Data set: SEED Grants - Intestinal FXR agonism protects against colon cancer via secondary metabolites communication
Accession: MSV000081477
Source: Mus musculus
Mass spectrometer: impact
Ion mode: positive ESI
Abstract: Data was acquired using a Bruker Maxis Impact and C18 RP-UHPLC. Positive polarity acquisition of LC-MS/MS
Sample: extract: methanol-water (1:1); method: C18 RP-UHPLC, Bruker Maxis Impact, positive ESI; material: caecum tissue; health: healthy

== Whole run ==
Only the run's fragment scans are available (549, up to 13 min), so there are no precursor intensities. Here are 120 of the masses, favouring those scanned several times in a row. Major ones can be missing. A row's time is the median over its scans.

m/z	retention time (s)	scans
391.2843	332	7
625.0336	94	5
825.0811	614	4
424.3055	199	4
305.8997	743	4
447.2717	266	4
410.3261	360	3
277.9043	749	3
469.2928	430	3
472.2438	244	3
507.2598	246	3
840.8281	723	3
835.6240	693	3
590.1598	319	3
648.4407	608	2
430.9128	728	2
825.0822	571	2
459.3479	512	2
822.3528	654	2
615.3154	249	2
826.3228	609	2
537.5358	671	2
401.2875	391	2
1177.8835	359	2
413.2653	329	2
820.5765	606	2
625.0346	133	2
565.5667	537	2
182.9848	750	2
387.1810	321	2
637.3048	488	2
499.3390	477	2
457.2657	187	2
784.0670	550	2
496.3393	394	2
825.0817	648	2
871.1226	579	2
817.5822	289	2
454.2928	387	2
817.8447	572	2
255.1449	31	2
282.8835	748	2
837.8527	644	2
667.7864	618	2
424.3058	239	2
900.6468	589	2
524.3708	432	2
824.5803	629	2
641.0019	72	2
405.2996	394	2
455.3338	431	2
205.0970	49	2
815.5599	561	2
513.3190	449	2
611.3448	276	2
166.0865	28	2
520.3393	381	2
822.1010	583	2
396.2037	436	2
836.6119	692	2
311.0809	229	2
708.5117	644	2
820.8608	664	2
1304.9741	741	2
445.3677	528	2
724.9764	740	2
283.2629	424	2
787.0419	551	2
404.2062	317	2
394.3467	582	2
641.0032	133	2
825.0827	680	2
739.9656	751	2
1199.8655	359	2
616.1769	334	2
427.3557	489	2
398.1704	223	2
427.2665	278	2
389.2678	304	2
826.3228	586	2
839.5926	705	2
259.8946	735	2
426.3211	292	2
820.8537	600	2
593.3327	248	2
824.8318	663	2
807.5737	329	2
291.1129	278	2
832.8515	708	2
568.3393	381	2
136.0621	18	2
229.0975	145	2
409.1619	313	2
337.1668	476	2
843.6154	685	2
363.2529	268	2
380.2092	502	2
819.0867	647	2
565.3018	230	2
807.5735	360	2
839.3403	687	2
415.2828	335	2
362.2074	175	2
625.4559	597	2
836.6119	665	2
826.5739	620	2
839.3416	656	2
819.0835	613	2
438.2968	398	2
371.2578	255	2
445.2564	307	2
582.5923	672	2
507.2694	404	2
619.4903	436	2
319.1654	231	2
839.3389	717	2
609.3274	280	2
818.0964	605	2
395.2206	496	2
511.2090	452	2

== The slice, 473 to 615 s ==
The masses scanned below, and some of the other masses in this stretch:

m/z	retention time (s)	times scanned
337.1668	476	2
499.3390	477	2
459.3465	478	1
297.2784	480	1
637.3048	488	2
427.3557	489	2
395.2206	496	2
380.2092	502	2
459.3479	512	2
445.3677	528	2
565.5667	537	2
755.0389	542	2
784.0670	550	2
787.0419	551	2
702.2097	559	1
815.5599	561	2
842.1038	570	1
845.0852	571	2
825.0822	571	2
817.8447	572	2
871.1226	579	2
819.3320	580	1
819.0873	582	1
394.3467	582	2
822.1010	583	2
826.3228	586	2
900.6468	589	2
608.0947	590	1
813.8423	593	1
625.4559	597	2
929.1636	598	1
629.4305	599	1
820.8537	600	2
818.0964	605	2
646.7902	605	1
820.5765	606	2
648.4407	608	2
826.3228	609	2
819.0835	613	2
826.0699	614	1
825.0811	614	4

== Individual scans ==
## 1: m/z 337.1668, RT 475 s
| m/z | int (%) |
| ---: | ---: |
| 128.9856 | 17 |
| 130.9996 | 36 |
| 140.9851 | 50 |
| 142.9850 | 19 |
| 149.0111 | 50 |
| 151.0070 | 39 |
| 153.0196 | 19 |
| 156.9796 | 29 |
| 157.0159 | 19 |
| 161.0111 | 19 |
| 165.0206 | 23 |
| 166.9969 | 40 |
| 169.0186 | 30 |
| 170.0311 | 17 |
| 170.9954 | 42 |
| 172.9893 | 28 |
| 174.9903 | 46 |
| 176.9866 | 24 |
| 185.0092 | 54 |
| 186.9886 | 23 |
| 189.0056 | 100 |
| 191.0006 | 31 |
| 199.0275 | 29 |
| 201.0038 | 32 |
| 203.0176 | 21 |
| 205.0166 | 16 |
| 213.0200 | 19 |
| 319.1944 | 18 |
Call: Reads as metal adduct ion. Confidence 0.71.

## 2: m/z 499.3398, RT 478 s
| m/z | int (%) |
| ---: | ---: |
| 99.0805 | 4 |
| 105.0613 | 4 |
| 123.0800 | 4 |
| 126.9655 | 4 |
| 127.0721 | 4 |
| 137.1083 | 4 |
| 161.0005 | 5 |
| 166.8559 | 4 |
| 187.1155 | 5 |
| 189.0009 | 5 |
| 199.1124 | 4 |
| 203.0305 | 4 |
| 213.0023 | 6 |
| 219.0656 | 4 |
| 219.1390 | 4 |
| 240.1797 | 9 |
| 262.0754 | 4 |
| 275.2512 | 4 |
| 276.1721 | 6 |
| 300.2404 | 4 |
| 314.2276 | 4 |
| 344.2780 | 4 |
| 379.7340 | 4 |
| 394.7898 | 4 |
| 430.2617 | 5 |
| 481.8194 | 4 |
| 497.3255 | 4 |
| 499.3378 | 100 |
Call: Ion formula probably C24H52O8P+. A better scan would help confirm this.

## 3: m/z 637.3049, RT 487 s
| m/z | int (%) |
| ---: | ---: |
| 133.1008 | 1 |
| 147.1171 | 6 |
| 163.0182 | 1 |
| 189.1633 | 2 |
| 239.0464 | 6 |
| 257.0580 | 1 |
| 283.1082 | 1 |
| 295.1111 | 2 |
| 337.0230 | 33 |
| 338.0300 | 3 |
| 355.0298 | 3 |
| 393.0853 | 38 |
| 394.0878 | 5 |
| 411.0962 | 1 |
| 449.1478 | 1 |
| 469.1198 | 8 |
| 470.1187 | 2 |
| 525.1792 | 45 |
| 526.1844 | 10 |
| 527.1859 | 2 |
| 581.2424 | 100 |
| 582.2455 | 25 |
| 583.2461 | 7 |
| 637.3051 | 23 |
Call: Ion formula probably C33H51O8P2+. Confidence 0.58.
Peak formulas, by exact mass:
637.3051: precursor
581.2424: C29H43O8P2+ (C4H8 lost)
525.1792: C25H35O8P2+
469.1198: C21H27O8P2+
239.0464: C11H12O4P+
147.1171: C11H15+
Ranked candidates for C33H50O8P2 [M+H]+:
CC(C)(C)c1ccc(OP2(=O)OCC3(CO2)COP(=O)(Oc2ccc(C(C)(C)C)cc2C(C)(C)C)OC3)c(C(C)(C)C)c1 (47%)
none of these (53%)

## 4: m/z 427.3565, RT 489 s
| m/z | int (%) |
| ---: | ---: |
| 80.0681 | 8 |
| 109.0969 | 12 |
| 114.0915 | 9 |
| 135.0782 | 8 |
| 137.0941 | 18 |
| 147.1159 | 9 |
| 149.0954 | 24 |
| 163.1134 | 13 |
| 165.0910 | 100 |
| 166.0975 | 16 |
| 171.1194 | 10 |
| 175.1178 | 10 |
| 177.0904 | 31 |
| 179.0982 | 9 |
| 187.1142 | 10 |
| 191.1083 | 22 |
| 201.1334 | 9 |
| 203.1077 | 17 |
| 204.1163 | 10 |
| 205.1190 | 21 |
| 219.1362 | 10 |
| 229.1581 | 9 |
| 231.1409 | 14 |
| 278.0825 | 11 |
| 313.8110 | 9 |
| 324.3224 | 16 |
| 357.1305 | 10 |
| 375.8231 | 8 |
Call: C29H47O2+; most likely C29H46O2 as [M+H]+. No structure assigned.

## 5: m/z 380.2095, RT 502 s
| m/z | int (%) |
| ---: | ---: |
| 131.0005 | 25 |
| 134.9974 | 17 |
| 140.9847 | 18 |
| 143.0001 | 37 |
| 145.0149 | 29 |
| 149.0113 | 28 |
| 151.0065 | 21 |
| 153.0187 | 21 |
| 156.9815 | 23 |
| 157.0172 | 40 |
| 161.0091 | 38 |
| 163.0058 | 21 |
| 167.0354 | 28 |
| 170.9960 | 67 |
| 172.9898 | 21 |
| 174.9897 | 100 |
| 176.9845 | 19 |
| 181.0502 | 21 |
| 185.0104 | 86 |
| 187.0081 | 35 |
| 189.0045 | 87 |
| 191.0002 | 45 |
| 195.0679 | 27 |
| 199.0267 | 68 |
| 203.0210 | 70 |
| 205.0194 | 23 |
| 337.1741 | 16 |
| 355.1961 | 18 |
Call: Reads as metal adduct ion. Confidence 0.60.

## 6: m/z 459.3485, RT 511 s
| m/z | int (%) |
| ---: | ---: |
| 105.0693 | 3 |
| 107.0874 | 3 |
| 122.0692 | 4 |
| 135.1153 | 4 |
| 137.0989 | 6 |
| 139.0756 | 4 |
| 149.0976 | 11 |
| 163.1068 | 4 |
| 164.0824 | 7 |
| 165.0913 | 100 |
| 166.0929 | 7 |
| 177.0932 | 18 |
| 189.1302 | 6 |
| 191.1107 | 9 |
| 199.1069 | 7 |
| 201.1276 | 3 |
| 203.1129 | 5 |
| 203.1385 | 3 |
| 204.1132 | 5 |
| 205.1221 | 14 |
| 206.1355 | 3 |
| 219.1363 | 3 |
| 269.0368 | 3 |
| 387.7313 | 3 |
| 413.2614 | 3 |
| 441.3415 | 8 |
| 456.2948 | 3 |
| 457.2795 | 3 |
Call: Ion formula C29H47O4+; adduct and structure open. A better scan would help confirm this. Confidence 0.90.
Peak formulas, by exact mass:
205.1221: C13H17O2+
165.0913: C10H13O2+
139.0756: C8H11O2+

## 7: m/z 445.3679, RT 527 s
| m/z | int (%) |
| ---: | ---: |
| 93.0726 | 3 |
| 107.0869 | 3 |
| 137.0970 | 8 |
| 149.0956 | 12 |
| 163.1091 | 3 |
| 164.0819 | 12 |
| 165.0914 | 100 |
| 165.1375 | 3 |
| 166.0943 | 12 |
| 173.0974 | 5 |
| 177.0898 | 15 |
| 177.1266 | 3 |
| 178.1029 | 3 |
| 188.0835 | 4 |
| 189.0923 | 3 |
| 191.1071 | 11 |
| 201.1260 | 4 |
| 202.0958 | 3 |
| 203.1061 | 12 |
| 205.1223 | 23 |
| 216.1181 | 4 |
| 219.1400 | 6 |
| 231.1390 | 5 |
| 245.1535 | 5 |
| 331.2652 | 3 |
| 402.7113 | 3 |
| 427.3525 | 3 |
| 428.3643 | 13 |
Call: Ion formula probably C29H49O3+. Confidence 0.72. Class: Prenol lipids.
Peak formulas, by exact mass:
428.3643: C29H48O2+•
245.1535: C16H21O2+
231.1390: C15H19O2+
205.1223: C13H17O2+
203.1061: C13H15O2+
191.1071: C12H15O2+
173.0974: C12H13O+
165.0914: C10H13O2+
149.0956: C10H13O+
137.0970: C9H13O+
Ranked candidates for C29H48O3 [M+H]+:
Cc1c(C)c2c(c(C)c1O)CC(=O)C(C)(CCCC(C)CCCC(C)CCCC(C)C)O2 (7%)
Cc1c(C)c2c(c(C)c1O)CCC(C)(CCCC(C)CCCC(C)CCCC1(C)CO1)O2 (in silico) (6%)
Cc1c(C)c2c(c(C)c1O)CCC(C)(CCCC(C)CCCC(C)CCCC(C)C=O)O2 (in silico) (5%)
none of these (82%)

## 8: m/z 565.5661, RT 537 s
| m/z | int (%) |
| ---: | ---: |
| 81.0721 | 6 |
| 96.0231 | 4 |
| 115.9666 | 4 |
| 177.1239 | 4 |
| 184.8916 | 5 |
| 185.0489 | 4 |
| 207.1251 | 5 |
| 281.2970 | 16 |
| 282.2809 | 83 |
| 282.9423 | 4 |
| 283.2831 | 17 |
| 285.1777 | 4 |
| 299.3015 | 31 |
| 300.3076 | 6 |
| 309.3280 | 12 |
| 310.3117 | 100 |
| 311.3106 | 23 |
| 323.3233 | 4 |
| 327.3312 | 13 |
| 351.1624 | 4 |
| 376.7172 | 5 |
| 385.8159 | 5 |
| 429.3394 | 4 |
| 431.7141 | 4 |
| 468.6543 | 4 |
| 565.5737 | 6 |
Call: Ion formula C36H73N2O2+; adduct and structure open. A better scan would help confirm this.

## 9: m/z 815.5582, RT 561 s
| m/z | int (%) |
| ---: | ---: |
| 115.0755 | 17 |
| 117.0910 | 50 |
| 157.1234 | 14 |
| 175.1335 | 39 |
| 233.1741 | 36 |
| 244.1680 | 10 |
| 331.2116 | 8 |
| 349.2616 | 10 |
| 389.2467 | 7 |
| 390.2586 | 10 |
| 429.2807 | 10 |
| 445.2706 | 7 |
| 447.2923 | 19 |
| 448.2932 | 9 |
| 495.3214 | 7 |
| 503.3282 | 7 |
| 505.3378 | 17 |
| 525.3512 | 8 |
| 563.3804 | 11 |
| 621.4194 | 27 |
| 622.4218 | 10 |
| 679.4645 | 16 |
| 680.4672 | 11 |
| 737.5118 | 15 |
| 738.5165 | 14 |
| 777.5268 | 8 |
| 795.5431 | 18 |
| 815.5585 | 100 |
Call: Losses from the precursor: C6H6 to 737.5118. By mass alone: 117.0910 C6H13O2+, 115.0755 C6H11O2+.

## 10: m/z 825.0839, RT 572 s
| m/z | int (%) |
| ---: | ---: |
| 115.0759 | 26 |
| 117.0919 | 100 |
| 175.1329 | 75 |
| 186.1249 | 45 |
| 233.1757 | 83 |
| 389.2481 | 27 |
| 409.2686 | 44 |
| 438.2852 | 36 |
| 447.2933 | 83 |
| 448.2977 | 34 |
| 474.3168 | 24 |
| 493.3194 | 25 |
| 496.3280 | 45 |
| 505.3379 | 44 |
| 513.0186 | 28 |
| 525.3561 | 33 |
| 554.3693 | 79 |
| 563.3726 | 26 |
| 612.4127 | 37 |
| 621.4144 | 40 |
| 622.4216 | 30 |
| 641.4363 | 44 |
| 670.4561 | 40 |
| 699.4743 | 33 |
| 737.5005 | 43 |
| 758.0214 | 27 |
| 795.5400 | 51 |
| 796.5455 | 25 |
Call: By mass alone: 115.0759 C6H11O2+.

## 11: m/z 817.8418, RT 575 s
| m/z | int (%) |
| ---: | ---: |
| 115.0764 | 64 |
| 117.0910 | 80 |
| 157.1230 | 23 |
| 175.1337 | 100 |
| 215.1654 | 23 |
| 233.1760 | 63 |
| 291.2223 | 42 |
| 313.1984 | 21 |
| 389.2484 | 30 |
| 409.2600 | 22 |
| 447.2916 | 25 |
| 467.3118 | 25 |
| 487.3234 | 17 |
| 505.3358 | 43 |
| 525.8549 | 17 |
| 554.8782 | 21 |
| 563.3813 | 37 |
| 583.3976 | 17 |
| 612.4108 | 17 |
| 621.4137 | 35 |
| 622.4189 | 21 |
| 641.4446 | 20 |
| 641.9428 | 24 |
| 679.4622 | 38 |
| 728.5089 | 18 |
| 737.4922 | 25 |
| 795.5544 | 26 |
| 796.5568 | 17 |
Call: By mass alone: 157.1230 C9H17O2+, 117.0910 C6H13O2+.

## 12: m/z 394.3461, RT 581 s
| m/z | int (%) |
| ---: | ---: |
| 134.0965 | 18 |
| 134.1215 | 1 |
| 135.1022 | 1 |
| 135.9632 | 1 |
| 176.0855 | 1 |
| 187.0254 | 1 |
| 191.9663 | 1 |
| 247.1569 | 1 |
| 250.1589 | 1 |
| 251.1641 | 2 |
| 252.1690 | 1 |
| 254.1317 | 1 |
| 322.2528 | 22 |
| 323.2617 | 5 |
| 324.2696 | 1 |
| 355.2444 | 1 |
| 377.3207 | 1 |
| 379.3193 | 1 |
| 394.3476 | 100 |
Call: Tentatively DODPA, CC(C)(C)CC(C)(C)c1ccc(Nc2ccc(C(C)(C)CC(C)(C)C)cc2)cc1 (C28H43N, [M+H]+). Confidence 0.68. Class: Benzene and substituted derivatives.
Peak formulas, by exact mass:
394.3476: precursor
324.2696: C23H34N+ (C5H10 lost)
323.2617: C23H33N+•
322.2528: C23H32N+ (C5H12 lost)
134.0965: C9H12N+
Ranked candidates for C28H43N [M+H]+:
DODPA, CC(C)(C)CC(C)(C)c1ccc(Nc2ccc(C(C)(C)CC(C)(C)C)cc2)cc1 (68%)
CCCCCC(C)(C)c1ccc(Nc2ccc(C(C)(C)CCCCC)cc2)cc1 (12%)
CCC(C)(C)C(C)(C)c1ccc(Nc2ccc(C(C)(C)C(C)(C)CC)cc2)cc1 (4%)
none of these (16%)

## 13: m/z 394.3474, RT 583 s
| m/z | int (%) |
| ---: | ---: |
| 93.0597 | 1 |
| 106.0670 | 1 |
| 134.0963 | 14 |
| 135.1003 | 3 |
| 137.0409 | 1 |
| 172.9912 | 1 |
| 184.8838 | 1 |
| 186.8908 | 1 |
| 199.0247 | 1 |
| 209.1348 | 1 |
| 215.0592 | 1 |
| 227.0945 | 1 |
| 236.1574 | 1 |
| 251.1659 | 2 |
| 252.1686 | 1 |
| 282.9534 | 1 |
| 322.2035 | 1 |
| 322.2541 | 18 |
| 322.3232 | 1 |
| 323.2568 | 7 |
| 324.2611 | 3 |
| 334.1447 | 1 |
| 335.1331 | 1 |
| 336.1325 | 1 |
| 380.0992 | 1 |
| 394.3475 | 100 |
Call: [M+H]+ of C28H43N, probably DODPA, CC(C)(C)CC(C)(C)c1ccc(Nc2ccc(C(C)(C)CC(C)(C)C)cc2)cc1. Confidence 0.72. Class: Benzene and substituted derivatives. A better scan would help confirm this.
Peak formulas, by exact mass:
394.3475: precursor
322.2541: C23H32N+ (C5H12 lost)
134.0963: C9H12N+
Ranked candidates for C28H43N [M+H]+:
DODPA, CC(C)(C)CC(C)(C)c1ccc(Nc2ccc(C(C)(C)CC(C)(C)C)cc2)cc1 (72%)
CCC(C)CC(C)(C)c1ccc(Nc2ccc(C(C)(C)CC(C)(C)C)cc2)cc1 (5%)
none of these (23%)

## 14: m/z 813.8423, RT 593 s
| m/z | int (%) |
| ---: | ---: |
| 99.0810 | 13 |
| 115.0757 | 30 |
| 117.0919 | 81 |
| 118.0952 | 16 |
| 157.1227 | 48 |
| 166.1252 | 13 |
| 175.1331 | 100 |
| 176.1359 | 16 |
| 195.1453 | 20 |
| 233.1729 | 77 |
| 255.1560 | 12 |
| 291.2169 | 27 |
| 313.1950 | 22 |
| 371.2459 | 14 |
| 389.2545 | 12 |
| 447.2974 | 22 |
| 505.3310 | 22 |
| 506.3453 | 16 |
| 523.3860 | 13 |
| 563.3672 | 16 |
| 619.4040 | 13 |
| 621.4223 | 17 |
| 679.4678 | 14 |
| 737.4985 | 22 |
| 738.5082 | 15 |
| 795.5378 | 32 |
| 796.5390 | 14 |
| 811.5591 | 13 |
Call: By mass alone: 157.1227 C9H17O2+, 115.0757 C6H11O2+, 99.0810 C6H11O+.

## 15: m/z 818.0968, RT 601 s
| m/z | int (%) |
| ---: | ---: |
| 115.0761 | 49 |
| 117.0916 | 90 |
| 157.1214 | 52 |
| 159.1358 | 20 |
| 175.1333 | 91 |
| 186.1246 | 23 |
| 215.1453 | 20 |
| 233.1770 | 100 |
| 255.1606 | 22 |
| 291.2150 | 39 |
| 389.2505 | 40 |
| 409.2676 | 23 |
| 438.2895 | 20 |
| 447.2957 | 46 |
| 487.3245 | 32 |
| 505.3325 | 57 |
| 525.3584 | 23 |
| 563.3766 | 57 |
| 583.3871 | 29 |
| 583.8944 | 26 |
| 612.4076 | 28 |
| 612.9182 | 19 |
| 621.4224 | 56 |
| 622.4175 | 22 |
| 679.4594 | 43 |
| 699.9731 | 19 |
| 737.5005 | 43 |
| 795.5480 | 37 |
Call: By mass alone: 117.0916 C6H13O2+, 115.0761 C6H11O2+.

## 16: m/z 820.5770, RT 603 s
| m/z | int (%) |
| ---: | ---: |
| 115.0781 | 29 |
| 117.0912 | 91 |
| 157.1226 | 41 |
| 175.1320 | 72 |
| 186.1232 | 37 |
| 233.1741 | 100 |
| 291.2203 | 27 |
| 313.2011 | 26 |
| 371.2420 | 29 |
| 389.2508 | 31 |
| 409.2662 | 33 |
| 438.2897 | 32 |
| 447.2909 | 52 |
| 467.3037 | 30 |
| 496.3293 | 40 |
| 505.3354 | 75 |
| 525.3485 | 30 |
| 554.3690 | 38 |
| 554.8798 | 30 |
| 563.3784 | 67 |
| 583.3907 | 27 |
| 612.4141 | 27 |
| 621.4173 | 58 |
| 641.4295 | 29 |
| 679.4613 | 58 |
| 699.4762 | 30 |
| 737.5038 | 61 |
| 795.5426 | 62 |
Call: By mass alone: 157.1226 C9H17O2+, 117.0912 C6H13O2+.

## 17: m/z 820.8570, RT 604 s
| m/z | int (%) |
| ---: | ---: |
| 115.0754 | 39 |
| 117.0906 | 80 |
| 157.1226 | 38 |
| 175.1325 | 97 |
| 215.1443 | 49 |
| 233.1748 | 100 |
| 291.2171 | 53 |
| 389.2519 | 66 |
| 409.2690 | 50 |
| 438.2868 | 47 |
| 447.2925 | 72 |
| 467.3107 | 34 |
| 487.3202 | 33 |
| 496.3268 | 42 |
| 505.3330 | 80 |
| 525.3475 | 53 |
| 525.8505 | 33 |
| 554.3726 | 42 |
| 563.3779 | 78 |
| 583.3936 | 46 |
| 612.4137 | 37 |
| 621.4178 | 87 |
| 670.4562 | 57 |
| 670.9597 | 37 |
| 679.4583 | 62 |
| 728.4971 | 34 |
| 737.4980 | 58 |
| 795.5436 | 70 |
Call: By mass alone: 157.1226 C9H17O2+, 115.0754 C6H11O2+.

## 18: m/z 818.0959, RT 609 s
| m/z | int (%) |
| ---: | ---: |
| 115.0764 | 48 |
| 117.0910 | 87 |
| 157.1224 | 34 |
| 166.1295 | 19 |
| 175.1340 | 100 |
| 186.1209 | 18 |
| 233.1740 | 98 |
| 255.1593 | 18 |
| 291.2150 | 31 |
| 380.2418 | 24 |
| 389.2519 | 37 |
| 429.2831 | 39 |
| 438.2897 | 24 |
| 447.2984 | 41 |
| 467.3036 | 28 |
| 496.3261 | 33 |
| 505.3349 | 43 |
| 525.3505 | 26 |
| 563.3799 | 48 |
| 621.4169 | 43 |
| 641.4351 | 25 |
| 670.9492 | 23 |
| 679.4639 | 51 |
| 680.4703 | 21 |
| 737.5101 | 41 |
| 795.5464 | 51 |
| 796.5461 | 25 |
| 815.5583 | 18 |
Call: By mass alone: 157.1224 C9H17O2+, 117.0910 C6H13O2+.

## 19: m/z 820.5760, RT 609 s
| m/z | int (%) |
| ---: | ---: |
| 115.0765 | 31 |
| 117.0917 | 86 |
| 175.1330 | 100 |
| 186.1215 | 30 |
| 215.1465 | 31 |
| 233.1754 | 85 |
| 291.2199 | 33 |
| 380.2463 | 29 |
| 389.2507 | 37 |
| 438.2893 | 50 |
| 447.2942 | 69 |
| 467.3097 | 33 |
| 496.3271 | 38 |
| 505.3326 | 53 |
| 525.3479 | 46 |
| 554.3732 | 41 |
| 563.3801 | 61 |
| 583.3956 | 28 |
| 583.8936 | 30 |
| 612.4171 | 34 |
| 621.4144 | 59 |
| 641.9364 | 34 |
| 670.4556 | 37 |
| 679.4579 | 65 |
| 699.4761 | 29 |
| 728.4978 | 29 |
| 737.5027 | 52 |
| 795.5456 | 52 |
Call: By mass alone: 117.0917 C6H13O2+.

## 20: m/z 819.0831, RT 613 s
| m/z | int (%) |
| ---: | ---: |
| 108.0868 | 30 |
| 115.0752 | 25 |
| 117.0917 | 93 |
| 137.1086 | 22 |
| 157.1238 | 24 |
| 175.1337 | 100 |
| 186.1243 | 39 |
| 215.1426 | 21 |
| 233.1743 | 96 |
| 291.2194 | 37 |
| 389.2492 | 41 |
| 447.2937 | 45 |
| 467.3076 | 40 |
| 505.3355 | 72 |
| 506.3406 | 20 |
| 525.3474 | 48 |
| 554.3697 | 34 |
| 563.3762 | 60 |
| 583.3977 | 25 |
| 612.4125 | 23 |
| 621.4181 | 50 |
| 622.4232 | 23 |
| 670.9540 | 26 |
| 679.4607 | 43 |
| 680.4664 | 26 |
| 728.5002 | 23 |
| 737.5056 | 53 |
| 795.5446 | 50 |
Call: By mass alone: 117.0917 C6H13O2+.

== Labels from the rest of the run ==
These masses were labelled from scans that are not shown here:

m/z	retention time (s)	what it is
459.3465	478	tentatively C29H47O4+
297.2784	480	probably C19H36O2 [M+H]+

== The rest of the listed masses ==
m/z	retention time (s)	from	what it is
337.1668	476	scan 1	probably a metal adduct ion
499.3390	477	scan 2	tentatively C24H52O8P+
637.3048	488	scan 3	tentatively C33H51O8P2+
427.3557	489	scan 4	probably C29H46O2 [M+H]+
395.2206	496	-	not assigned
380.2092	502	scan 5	probably a metal adduct ion
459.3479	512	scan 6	probably C29H47O4+
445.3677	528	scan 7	tentatively C29H49O3+
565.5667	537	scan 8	probably C36H73N2O2+
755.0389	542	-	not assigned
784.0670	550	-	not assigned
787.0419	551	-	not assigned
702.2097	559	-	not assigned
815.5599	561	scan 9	not assigned
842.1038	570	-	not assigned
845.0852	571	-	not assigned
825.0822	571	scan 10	not assigned
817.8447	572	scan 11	not assigned
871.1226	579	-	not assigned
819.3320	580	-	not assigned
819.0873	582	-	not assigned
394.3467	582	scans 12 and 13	likely DODPA, C28H43N [M+H]+, usually a lab contaminant
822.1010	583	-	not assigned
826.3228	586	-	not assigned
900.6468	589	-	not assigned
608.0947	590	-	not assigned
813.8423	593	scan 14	not assigned
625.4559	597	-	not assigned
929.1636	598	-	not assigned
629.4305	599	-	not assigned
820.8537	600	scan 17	not assigned
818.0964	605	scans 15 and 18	not assigned
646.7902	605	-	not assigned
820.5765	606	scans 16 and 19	not assigned
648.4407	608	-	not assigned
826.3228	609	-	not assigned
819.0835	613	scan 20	not assigned
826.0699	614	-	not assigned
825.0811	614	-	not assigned